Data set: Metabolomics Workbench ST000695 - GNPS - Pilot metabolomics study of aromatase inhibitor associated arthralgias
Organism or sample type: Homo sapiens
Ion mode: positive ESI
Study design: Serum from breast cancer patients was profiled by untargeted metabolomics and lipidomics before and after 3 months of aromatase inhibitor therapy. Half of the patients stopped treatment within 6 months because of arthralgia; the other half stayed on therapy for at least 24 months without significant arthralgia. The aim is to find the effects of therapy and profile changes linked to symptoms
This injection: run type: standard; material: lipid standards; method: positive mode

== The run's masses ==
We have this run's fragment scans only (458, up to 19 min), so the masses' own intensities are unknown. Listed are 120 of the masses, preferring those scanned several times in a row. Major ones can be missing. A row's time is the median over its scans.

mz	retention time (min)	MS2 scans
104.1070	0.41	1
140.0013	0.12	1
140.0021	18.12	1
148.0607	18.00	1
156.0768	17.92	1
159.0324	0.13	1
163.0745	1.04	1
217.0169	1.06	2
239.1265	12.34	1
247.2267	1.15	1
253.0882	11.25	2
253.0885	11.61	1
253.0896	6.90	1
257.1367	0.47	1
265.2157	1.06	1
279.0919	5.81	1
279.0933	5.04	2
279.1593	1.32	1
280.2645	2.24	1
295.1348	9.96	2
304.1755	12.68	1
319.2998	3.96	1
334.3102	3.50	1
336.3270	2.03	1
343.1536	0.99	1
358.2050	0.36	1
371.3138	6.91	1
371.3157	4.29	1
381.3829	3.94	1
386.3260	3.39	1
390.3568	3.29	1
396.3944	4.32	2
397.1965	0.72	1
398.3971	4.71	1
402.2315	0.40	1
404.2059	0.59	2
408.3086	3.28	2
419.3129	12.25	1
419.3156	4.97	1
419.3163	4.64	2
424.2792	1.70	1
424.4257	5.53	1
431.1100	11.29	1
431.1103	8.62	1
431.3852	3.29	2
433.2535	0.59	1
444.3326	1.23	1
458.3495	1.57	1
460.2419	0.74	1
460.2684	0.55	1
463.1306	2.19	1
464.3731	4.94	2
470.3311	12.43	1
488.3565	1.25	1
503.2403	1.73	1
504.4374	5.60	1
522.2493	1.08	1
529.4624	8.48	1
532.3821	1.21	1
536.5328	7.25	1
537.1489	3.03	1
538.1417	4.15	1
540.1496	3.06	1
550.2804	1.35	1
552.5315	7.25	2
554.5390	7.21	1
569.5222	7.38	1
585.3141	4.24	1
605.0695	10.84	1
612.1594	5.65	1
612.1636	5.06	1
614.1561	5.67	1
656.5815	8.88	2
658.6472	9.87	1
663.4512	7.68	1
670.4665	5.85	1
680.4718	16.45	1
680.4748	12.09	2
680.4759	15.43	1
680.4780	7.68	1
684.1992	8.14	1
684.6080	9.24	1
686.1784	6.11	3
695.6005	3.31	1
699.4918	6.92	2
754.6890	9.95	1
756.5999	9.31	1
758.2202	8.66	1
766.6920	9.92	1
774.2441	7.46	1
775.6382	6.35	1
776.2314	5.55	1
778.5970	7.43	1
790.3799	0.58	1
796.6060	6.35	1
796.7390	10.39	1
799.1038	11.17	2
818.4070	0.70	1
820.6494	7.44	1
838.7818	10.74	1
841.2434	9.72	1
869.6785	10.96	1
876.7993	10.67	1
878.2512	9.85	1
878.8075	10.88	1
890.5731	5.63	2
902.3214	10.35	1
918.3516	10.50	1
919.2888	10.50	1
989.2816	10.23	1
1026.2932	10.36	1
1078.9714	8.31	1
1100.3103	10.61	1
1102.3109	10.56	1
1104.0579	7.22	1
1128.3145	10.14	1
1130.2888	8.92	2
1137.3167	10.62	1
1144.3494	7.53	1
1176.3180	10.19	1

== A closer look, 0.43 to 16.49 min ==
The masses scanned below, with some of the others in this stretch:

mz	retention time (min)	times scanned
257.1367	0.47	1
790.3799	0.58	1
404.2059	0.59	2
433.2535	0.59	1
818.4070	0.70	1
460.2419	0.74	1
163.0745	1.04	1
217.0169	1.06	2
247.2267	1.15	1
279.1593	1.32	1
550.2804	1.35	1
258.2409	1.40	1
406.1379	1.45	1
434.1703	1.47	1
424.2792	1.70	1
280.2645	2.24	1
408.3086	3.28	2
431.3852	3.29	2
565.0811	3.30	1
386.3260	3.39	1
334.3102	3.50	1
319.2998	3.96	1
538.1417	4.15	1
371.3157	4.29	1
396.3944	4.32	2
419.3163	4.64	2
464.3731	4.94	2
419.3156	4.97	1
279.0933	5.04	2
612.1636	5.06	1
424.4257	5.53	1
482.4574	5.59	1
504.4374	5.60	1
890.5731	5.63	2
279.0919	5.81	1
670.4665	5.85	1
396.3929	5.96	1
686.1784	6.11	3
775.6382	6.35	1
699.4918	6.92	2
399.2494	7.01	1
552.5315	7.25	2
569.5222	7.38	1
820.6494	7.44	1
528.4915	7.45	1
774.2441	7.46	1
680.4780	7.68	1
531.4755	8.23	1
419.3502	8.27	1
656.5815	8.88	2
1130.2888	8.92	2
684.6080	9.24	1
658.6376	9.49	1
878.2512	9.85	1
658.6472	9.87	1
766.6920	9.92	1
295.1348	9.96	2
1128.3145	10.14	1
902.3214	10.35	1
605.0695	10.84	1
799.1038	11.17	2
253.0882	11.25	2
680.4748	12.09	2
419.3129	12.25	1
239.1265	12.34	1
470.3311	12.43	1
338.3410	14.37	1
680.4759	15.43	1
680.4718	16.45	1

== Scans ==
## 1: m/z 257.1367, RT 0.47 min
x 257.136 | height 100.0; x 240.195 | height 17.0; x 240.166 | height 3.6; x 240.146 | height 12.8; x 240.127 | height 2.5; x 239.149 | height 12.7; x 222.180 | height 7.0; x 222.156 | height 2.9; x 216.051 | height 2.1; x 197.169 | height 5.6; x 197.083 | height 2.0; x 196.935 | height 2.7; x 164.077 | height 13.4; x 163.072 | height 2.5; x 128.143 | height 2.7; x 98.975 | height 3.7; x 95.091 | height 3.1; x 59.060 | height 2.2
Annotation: By mass alone: 59.060 C2H7N2+.

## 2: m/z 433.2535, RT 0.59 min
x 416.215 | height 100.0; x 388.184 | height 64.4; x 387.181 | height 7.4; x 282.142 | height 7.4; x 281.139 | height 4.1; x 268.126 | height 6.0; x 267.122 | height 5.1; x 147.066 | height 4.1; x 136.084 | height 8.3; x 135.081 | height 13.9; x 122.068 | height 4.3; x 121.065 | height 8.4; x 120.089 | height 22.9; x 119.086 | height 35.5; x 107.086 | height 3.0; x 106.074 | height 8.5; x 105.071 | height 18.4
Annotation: By mass alone: 119.086 C9H11+, 105.071 C8H9+. Candidate ion formulas, none certain: C20H37N2O8+ 0.14.

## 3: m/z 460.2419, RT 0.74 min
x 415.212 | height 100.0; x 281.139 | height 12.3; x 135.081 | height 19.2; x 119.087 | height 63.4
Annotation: By mass alone: 119.087 C9H11+. Candidate ion formulas, none certain: C24H34N3O6+ 0.22; C22H39NO7P+ 0.10.

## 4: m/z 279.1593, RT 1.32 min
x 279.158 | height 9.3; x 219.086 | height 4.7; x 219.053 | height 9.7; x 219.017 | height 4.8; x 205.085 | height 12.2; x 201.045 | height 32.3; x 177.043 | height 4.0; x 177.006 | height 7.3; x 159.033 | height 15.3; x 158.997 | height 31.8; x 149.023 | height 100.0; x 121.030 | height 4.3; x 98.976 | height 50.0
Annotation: Likely calcium adduct ion: CaC10H27N2O4+.

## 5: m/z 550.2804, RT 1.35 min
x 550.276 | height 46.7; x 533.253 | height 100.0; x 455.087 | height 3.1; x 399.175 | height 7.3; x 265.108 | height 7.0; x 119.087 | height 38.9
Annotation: Best ion formula, uncertain: C32H40NO7+.
Peak formulas, by exact mass:
  m/z 119.087 C9H11+
  m/z 265.108 C14H17O5+
  m/z 533.253 C32H37O7+ (loss of NH3)
  m/z 550.276 C32H40NO7+ (precursor)

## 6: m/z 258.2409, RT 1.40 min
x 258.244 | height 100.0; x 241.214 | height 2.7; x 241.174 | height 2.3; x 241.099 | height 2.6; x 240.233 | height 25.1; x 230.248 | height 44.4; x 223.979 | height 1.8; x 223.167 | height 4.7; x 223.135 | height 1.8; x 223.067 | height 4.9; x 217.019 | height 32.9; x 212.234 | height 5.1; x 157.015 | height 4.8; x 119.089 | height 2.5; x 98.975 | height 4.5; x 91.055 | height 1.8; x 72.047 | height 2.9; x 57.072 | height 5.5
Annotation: Losses from the precursor: H2O to 240.233, CO to 230.248.

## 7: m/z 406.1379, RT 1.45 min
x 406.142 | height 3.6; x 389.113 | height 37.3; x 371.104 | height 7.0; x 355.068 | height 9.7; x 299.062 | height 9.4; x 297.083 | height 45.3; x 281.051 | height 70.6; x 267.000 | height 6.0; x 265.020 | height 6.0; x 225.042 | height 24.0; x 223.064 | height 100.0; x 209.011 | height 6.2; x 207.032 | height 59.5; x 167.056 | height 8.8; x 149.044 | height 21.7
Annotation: Likely siloxane background ion.

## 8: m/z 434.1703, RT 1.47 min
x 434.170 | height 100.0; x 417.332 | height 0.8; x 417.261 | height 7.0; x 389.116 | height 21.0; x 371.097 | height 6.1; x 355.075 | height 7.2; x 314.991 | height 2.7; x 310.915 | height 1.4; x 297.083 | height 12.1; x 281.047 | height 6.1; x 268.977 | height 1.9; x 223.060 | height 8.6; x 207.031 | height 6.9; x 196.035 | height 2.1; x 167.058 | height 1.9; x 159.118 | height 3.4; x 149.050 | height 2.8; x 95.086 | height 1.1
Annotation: Losses from the precursor: C2H7N to 389.116. By mass alone: 159.118 C12H15+, 95.086 C7H11+.

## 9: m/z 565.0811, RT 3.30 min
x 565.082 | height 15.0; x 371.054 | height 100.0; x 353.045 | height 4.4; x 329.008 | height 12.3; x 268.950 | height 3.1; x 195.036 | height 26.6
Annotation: Candidate ion formulas, none certain: C27H22N2O8PS+ 0.10.

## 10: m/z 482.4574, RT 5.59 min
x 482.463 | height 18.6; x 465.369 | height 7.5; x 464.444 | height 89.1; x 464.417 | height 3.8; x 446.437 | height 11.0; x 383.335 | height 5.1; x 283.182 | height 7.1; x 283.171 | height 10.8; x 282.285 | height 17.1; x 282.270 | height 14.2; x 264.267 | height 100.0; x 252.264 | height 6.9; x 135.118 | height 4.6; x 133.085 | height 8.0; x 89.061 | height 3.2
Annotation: Tentatively the lipid Cer 30:1;O2 (C30H59NO3, [M+H]+).
Peak formulas, by exact mass:
  m/z 135.118 C10H15+
  m/z 264.267 C18H34N+
  m/z 446.437 C30H56NO+ (loss of 2 H2O)
  m/z 464.444 C30H58NO2+ (loss of H2O)
  m/z 482.463 C30H60NO3+ (precursor)

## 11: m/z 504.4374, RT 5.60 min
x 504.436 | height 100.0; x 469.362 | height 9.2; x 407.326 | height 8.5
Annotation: Comes out with scan 10, and together they fit one molecule, C30H59NO3, as [M+H]+ there and [M+Na]+ here. That would make the ion C30H59NNaO3+.

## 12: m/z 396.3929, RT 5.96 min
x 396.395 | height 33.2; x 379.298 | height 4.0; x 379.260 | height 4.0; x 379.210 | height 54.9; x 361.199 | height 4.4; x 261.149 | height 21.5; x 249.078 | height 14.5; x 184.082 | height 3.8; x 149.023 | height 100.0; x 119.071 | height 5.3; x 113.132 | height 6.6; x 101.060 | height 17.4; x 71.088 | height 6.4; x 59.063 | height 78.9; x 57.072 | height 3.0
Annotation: By mass alone: 119.071 C5H11O3+, 113.132 C8H17+.

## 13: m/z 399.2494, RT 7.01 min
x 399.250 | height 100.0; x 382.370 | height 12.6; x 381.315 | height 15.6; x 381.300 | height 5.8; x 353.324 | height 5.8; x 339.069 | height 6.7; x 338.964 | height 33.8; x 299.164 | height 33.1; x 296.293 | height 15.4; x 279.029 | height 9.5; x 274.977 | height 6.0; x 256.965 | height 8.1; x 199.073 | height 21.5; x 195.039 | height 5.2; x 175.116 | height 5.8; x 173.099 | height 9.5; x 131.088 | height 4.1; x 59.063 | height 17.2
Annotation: Best ion formula, uncertain: C18H40O7P+.

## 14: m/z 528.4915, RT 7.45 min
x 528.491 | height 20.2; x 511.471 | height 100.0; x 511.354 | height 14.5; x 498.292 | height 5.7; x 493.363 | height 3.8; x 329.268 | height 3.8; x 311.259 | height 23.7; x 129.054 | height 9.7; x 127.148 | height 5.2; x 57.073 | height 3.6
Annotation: Losses from the precursor: NH3 to 511.471. By mass alone: 127.148 C9H19+.

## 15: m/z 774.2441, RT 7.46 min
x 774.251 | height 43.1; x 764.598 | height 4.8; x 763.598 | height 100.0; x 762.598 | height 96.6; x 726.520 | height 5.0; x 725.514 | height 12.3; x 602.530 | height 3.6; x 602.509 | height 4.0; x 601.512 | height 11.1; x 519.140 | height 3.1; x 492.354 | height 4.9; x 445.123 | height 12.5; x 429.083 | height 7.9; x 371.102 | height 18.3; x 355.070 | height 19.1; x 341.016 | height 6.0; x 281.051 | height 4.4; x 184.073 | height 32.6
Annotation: Likely siloxane background ion. A better scan would help confirm this.

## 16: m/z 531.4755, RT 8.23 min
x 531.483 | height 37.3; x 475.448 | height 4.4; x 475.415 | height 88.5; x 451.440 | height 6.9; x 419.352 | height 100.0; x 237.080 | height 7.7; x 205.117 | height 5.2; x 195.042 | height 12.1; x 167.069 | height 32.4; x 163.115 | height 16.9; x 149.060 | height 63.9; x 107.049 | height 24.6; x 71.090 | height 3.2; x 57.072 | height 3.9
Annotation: Likely Irganox 1076, CCCCCCCCCCCCCCCCCCOC(=O)CCc1cc(C(C)(C)C)c(O)c(C(C)(C)C)c1 or a close isomer (C35H62O3, [M+H]+). Class: Fatty Acyls.
Peak formulas, by exact mass:
  m/z 107.049 C7H7O+
  m/z 149.060 C9H9O2+
  m/z 167.069 C9H11O3+
  m/z 419.352 C27H47O3+
  m/z 475.415 C31H55O3+ (loss of C4H8)
  m/z 475.448 C32H59O2+ (loss of C3H4O)
  m/z 531.483 C35H63O3+ (precursor)

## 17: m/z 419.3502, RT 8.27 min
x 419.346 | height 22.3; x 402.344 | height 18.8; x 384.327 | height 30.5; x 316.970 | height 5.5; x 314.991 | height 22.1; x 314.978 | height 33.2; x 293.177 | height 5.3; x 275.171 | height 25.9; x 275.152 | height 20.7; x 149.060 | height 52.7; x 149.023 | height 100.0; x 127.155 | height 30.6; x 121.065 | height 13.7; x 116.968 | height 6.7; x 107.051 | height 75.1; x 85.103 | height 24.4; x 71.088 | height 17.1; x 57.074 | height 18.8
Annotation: Best ion formula, uncertain: C27H47O3+. Possibly formed in the source.

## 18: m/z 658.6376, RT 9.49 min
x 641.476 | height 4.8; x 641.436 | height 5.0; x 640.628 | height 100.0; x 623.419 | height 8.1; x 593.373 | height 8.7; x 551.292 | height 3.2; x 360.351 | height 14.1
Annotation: Losses from the precursor: H2O to 640.628. Candidate ion formulas, none certain: C40H84NO5+ 0.48.

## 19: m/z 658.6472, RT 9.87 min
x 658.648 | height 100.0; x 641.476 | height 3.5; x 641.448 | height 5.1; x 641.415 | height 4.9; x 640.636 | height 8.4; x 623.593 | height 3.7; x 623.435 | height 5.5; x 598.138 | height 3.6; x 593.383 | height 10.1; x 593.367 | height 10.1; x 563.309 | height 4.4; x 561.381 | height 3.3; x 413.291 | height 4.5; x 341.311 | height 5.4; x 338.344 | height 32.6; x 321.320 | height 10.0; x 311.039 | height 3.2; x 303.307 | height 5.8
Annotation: Losses from the precursor: H2O to 640.636.

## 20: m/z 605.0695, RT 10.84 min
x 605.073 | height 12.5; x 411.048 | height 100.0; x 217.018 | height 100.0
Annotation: Candidate ion formulas, none certain: C26H21O17+ 0.10.

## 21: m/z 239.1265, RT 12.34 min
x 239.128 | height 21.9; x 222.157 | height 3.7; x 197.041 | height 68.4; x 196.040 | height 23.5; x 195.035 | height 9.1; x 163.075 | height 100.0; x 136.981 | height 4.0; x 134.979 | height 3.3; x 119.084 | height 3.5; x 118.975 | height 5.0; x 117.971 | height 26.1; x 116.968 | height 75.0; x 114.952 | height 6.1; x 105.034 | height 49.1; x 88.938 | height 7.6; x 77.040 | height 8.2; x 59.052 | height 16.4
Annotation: Ion C13H19O4+, likely [M+H]+ of C13H18O4; structure open.

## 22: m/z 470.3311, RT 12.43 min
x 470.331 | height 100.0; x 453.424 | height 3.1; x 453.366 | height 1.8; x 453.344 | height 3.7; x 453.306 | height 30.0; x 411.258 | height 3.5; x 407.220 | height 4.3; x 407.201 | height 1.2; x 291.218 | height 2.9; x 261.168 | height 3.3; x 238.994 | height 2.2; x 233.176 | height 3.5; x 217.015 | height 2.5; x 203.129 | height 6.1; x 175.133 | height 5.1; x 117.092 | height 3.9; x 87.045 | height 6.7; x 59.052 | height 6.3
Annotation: Losses from the precursor: NH3 to 453.306, C3H9N to 411.258. By mass alone: 117.092 C6H13O2+, 87.045 C4H7O2+. Candidate ion formulas, none certain: C22H48NO9+ 0.48.

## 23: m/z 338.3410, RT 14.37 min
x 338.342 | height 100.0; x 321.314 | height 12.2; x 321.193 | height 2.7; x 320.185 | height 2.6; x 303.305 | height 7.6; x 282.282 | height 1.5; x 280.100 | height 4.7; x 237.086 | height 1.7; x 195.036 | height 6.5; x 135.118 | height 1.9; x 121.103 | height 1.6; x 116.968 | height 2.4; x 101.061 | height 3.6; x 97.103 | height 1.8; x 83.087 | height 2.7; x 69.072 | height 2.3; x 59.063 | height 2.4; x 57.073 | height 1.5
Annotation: Probably FA 22:1 amide, C22H43NO, as [M+H]+.

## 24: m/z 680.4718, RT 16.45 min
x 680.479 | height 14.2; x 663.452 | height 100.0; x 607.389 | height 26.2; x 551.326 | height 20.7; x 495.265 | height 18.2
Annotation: Likely Tris(2,4-di-tert-butylphenyl)phosphate, CC(C)(C)c1ccc(OP(=O)(Oc2ccc(C(C)(C)C)cc2C(C)(C)C)Oc2ccc(C(C)(C)C)cc2C(C)(C)C)c(C(C)(C)C)c1 or a close isomer (C42H63O4P, [M+NH4]+).
Peak formulas, by exact mass:
  m/z 495.265 C30H40O4P+
  m/z 551.326 C34H48O4P+
  m/z 607.389 C38H56O4P+ (loss of C4H11N)
  m/z 663.452 C42H64O4P+ (loss of NH3)
  m/z 680.479 C42H67NO4P+ (precursor)
Ranked candidates for C42H63O4P [M+NH4]+:
  Tris(2,4-di-tert-butylphenyl)phosphate, CC(C)(C)c1ccc(OP(=O)(Oc2ccc(C(C)(C)C)cc2C(C)(C)C)Oc2ccc(C(C)(C)C)cc2C(C)(C)C)c(C(C)(C)C)c1, p=0.41
  tris(3,5-ditert-butylphenyl) phosphate, CC(C)(C)c1cc(OP(=O)(Oc2cc(C(C)(C)C)cc(C(C)(C)C)c2)Oc2cc(C(C)(C)C)cc(C(C)(C)C)c2)cc(C(C)(C)C)c1, p=0.04
  something else, p=0.55

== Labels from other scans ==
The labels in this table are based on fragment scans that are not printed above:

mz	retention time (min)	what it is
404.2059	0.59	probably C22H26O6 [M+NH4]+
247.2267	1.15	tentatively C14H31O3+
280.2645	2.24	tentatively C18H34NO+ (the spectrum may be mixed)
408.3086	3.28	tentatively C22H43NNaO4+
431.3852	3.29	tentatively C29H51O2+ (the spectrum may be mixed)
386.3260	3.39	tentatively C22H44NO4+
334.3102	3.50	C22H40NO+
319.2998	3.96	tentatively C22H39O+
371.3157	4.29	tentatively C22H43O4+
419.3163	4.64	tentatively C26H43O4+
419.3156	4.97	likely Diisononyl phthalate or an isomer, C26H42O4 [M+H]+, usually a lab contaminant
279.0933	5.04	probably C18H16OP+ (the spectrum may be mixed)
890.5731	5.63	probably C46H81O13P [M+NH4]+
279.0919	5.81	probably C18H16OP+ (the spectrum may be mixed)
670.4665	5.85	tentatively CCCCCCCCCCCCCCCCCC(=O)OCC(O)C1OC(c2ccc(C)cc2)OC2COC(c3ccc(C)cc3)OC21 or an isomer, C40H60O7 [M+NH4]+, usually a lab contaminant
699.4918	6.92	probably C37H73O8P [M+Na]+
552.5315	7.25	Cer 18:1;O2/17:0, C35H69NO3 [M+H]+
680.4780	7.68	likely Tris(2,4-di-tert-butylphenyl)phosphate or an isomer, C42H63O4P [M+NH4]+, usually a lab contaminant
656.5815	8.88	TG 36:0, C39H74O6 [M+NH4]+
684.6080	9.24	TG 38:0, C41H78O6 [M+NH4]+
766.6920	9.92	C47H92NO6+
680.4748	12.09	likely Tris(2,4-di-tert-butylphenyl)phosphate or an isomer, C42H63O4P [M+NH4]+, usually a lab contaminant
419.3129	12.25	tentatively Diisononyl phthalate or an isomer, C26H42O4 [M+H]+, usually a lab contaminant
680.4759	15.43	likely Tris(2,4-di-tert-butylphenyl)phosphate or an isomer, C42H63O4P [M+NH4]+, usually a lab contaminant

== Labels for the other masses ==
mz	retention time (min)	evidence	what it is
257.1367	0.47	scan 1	unknown
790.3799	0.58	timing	probably [2M+NH4]+ of the molecule that gives 404.2059 (C22H26O6)
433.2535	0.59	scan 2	unknown
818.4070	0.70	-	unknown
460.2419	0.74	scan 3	unknown
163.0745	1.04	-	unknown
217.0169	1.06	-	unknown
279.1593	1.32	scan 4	probably a calcium adduct ion
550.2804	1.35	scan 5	tentatively C32H40NO7+
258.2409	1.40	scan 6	unknown
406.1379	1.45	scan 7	probably a siloxane background ion
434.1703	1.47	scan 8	unknown
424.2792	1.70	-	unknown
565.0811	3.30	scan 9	unknown
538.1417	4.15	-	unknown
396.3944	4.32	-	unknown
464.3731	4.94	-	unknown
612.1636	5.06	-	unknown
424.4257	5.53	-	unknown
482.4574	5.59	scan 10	tentatively Cer 30:1;O2, C30H59NO3 [M+H]+
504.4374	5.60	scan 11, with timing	probably [M+Na]+ of the molecule that gives 482.4574 (tentatively Cer 30:1;O2)
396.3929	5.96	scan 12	unknown
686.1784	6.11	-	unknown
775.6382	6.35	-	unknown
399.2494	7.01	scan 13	tentatively C18H40O7P+
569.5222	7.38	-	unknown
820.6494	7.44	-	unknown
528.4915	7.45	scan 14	unknown
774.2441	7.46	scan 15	probably a siloxane background ion
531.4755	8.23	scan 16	likely Irganox 1076 or an isomer, C35H62O3 [M+H]+, usually a lab contaminant
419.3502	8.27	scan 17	tentatively C27H47O3+
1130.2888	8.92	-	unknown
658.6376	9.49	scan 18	unknown
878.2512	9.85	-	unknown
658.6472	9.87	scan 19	unknown
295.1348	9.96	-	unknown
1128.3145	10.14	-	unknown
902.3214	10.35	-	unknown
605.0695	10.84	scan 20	unknown
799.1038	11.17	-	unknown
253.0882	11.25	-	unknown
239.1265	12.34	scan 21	probably C13H18O4 [M+H]+
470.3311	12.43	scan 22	unknown
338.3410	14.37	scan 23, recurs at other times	likely FA 22:1 amide, C22H43NO [M+H]+, usually a lab contaminant (perhaps background, or a peak's tail)
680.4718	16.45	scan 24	likely Tris(2,4-di-tert-butylphenyl)phosphate or an isomer, C42H63O4P [M+NH4]+, usually a lab contaminant

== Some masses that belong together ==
- At 0.59 min, 2 masses probably come from one molecule, C22H26O6: 404.2059 [M+NH4]+ and 790.3799 [2M+NH4]+.
- At 5.59 min, 2 masses probably come from one molecule, tentatively Cer 30:1;O2 (C30H59NO3): 482.4574 [M+H]+ and 504.4374 [M+Na]+.